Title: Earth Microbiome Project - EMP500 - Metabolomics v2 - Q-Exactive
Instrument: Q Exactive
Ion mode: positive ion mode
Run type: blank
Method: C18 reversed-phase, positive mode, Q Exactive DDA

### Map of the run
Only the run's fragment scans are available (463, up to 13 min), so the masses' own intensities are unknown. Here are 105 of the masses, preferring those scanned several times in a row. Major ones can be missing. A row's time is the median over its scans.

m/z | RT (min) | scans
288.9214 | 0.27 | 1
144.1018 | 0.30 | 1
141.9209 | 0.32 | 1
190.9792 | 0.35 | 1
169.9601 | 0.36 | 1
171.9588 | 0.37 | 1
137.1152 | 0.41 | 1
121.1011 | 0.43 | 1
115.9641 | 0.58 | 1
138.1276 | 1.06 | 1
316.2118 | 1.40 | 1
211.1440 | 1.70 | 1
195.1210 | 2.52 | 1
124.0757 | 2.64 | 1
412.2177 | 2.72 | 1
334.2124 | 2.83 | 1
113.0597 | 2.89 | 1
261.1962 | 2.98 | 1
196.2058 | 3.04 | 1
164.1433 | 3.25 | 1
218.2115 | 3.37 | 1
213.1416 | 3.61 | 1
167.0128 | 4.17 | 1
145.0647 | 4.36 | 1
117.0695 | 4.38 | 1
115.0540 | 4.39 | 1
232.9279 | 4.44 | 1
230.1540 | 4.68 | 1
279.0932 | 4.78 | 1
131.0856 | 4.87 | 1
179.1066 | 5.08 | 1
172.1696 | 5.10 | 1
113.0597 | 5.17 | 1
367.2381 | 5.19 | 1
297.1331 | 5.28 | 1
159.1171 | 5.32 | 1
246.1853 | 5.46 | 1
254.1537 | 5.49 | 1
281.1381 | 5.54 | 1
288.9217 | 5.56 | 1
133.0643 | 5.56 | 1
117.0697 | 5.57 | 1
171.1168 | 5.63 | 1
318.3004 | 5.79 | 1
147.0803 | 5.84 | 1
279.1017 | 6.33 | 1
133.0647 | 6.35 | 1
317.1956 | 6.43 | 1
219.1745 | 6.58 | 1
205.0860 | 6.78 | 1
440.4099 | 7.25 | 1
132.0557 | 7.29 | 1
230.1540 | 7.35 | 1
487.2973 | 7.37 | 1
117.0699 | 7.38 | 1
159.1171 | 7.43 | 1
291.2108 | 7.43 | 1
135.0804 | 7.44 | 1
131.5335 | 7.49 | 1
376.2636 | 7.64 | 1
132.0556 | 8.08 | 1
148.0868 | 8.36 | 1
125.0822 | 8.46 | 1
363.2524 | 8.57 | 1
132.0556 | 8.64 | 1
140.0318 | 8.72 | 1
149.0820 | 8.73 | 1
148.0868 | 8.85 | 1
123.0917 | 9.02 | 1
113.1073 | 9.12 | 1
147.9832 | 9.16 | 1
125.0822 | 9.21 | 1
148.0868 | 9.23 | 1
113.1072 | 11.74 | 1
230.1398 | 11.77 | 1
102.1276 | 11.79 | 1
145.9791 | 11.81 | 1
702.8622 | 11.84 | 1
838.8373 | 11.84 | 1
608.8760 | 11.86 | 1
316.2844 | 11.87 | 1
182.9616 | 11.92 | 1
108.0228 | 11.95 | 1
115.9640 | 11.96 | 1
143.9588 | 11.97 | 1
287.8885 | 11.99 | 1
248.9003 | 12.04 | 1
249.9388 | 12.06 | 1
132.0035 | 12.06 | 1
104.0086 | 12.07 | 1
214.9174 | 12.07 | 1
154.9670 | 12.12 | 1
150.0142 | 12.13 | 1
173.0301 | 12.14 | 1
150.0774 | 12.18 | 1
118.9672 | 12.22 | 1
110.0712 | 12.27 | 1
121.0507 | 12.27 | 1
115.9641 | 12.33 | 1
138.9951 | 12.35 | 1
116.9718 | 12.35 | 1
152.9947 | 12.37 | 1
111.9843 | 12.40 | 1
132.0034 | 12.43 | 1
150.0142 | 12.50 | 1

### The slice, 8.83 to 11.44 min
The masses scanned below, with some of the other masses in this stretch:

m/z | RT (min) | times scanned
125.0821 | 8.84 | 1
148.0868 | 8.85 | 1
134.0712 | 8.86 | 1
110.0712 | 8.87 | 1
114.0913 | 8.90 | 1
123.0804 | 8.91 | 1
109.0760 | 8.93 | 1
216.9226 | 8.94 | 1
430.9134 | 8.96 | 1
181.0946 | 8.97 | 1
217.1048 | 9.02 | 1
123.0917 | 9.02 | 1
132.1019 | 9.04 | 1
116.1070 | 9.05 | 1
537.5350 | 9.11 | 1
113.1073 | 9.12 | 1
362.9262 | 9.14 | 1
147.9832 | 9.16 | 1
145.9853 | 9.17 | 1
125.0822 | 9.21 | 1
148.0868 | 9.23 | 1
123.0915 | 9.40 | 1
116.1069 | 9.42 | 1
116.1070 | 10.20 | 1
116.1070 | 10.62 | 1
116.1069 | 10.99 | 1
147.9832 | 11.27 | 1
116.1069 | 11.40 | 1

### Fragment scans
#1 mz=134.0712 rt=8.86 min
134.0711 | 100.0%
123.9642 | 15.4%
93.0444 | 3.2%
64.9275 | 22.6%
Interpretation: Composition C7H8N3+; not identified further. A better scan would help confirm this.

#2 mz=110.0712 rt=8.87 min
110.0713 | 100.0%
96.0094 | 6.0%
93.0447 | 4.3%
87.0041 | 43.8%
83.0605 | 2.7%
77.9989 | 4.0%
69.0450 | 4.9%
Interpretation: Ion C5H8N3+, likely [M+H]+ of C5H7N3; structure open.

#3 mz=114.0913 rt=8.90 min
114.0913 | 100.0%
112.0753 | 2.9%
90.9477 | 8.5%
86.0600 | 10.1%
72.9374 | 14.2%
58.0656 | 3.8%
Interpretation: Composition C6H12NO+; not identified further.

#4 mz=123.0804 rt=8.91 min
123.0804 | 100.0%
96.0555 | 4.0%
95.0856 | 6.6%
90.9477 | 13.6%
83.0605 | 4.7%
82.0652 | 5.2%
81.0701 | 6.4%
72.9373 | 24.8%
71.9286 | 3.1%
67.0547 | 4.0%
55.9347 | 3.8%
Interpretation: Ion C8H11O+, likely [M+H]+ of C8H10O; structure open.

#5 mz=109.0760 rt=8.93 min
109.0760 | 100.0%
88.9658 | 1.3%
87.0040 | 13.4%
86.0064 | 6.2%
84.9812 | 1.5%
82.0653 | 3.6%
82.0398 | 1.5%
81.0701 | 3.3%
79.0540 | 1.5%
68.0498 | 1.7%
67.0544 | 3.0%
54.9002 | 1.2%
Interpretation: Composition C6H9N2+; not identified further. A better scan would help confirm this.

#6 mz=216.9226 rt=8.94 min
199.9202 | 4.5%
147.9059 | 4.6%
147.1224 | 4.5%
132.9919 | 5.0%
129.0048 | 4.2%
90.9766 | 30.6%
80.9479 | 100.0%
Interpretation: Reads as inorganic or metal-containing ion. Confidence 0.65.

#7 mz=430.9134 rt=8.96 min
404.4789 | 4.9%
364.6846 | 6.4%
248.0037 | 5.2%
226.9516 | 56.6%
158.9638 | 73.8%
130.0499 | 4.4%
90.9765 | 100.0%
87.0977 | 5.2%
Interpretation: Reads as salt cluster ion. Confidence 0.84.

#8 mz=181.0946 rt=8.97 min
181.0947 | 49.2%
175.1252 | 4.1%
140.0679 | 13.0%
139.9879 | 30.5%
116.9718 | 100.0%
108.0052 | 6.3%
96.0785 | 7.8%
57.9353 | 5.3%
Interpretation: Ion formula probably C7H14N2NaO2+. Some main peaks are unassigned, so the spectrum may be mixed.

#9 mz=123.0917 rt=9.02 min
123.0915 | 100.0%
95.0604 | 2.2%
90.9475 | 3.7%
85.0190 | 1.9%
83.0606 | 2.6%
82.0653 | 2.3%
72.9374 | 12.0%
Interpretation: Composition C7H11N2+; not identified further. A better scan would help confirm this.

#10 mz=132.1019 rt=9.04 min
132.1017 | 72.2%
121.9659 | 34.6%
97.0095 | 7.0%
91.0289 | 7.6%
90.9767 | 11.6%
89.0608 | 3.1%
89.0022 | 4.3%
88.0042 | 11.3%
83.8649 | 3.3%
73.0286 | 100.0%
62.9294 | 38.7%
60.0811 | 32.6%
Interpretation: Ion C6H14NO2+, likely [M]+ of C6H14NO2; structure open. Confidence 0.80. Likely class: Organonitrogen compounds.
Peaks:
60.0811: C3H10N+ (C3H4O2 lost)
73.0286: C3H5O2+ (C3H9N lost)
132.1017: C6H14NO2+ precursor
Chance of each structure:
2-formyloxyethyl(trimethyl)azanium, C[N+](C)(C)CCOC=O as [M]+, p=0.26
Beta-alanine betaine, C[N+](C)(C)CCC(=O)[O-] as [M+H]+, p=0.11
not listed, p=0.63

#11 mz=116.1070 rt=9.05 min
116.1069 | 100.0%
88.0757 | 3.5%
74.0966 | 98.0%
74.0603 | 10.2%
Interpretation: Composition C6H14NO+; not identified further. Confidence 1.00. Likely class: Carboxylic acids and derivatives.
Peaks:
74.0603: C3H8NO+ (C3H6 lost)
74.0966: C4H12N+ (C2H2O lost)
116.1069: C6H14NO+ precursor

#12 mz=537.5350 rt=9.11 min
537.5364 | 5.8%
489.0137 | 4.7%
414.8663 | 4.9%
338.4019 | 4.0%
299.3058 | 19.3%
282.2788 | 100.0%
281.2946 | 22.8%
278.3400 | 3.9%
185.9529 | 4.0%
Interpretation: [M+H]+ of C34H68N2O2; probably N-[2-(hexadecanoylamino)ethyl]hexadecanamide, CCCCCCCCCCCCCCCC(=O)NCCNC(=O)CCCCCCCCCCCCCCC or a near isomer. Confidence 0.72. Likely class: Fatty Acyls.
Peaks:
281.2946: C18H37N2+
282.2788: C18H36NO+
299.3058: C18H39N2O+
537.5364: C34H69N2O2+ precursor

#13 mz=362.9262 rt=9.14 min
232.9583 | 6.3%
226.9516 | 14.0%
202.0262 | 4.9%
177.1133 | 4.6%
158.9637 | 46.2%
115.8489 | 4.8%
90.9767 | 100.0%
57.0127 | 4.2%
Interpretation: Reads as salt cluster ion. Confidence 0.94.

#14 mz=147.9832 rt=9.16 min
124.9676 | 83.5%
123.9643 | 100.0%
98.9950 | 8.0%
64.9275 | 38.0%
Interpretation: Reads as inorganic or metal-containing ion. Confidence 0.80.

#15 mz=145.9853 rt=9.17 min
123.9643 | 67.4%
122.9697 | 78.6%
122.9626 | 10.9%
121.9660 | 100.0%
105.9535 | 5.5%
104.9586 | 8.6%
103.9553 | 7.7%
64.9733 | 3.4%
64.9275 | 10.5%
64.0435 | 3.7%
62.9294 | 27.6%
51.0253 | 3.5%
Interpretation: Reads as inorganic or metal-containing ion. Confidence 0.80.

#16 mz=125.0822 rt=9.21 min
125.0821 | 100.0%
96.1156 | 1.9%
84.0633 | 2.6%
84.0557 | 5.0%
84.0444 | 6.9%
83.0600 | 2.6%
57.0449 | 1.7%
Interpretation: Fragments with one fitting formula: 84.0557 C3H6N3+, 84.0444 C4H6NO+, 83.0600 C4H7N2+, 57.0449 C2H5N2+. Formula: undetermined. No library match.

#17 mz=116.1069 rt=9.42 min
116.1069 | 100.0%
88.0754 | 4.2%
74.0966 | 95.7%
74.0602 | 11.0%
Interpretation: Composition C6H14NO+; not identified further. Confidence 1.00. Likely class: Carboxylic acids and derivatives.
Peaks:
74.0602: C3H8NO+ (C3H6 lost)
74.0966: C4H12N+ (C2H2O lost)
88.0754: C4H10NO+ (C2H4 lost)
116.1069: C6H14NO+ precursor

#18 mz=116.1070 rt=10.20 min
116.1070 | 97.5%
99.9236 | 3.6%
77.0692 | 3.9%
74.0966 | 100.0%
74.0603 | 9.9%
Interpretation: Composition C6H14NO+; not identified further. Confidence 1.00. Likely class: Carboxylic acids and derivatives.
Peaks:
74.0603: C3H8NO+ (C3H6 lost)
74.0966: C4H12N+ (C2H2O lost)
116.1070: C6H14NO+ precursor

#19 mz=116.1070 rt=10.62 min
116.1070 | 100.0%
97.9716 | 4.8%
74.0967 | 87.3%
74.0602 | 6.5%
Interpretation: Composition C6H14NO+; not identified further. Confidence 1.00. Likely class: Carboxylic acids and derivatives.
Peaks:
74.0602: C3H8NO+ (C3H6 lost)
74.0967: C4H12N+ (C2H2O lost)
116.1070: C6H14NO+ precursor

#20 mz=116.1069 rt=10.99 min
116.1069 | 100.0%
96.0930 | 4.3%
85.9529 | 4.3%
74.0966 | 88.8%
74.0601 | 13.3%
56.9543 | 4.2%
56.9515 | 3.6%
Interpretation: Composition C6H14NO+; not identified further. Confidence 1.00. Likely class: Carboxylic acids and derivatives.
Peaks:
74.0601: C3H8NO+ (C3H6 lost)
74.0966: C4H12N+ (C2H2O lost)
116.1069: C6H14NO+ precursor

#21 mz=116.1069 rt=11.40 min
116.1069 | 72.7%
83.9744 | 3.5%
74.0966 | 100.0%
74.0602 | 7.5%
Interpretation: Composition C6H14NO+; not identified further. Confidence 1.00. Likely class: Carboxylic acids and derivatives.
Peaks:
74.0602: C3H8NO+ (C3H6 lost)
74.0966: C4H12N+ (C2H2O lost)
116.1069: C6H14NO+ precursor

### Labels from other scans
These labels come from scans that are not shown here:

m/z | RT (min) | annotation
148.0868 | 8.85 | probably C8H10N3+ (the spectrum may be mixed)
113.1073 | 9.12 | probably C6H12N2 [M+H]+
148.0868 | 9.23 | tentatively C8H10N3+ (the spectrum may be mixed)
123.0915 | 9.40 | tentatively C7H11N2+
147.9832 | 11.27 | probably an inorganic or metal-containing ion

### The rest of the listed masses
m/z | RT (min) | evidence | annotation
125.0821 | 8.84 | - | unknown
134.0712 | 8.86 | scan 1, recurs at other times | probably C7H8N3+ (perhaps background, or a peak's tail)
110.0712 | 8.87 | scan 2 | probably C5H7N3 [M+H]+
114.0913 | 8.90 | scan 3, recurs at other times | probably C6H12NO+ (perhaps background, or a peak's tail)
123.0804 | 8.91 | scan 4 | probably C8H10O [M+H]+
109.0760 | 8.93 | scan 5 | probably C6H9N2+
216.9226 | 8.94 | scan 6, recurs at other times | probably an inorganic or metal-containing ion (perhaps background, or a peak's tail)
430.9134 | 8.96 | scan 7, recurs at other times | probably a salt cluster ion (perhaps background, or a peak's tail)
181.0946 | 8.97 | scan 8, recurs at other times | tentatively C7H14N2NaO2+ (the spectrum may be mixed) (perhaps background, or a peak's tail)
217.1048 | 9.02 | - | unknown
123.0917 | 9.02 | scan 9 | probably C7H11N2+
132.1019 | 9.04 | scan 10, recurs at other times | probably C6H14NO2 [M]+ (perhaps background, or a peak's tail)
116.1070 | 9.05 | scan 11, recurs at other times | C6H14NO+ (perhaps background, or a peak's tail)
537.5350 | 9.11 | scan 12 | likely N-[2-(hexadecanoylamino)ethyl]hexadecanamide or an isomer, C34H68N2O2 [M+H]+, usually a lab contaminant
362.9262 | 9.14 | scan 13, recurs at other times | probably a salt cluster ion (perhaps background, or a peak's tail)
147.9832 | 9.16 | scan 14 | probably an inorganic or metal-containing ion
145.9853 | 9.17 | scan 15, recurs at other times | probably an inorganic or metal-containing ion (perhaps background, or a peak's tail)
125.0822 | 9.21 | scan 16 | unknown
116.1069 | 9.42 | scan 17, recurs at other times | C6H14NO+ (perhaps background, or a peak's tail)
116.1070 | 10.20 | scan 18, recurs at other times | C6H14NO+ (perhaps background, or a peak's tail)
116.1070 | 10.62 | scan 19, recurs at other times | C6H14NO+ (perhaps background, or a peak's tail)
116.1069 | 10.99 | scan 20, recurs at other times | C6H14NO+ (perhaps background, or a peak's tail)
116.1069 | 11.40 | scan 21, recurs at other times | C6H14NO+ (perhaps background, or a peak's tail)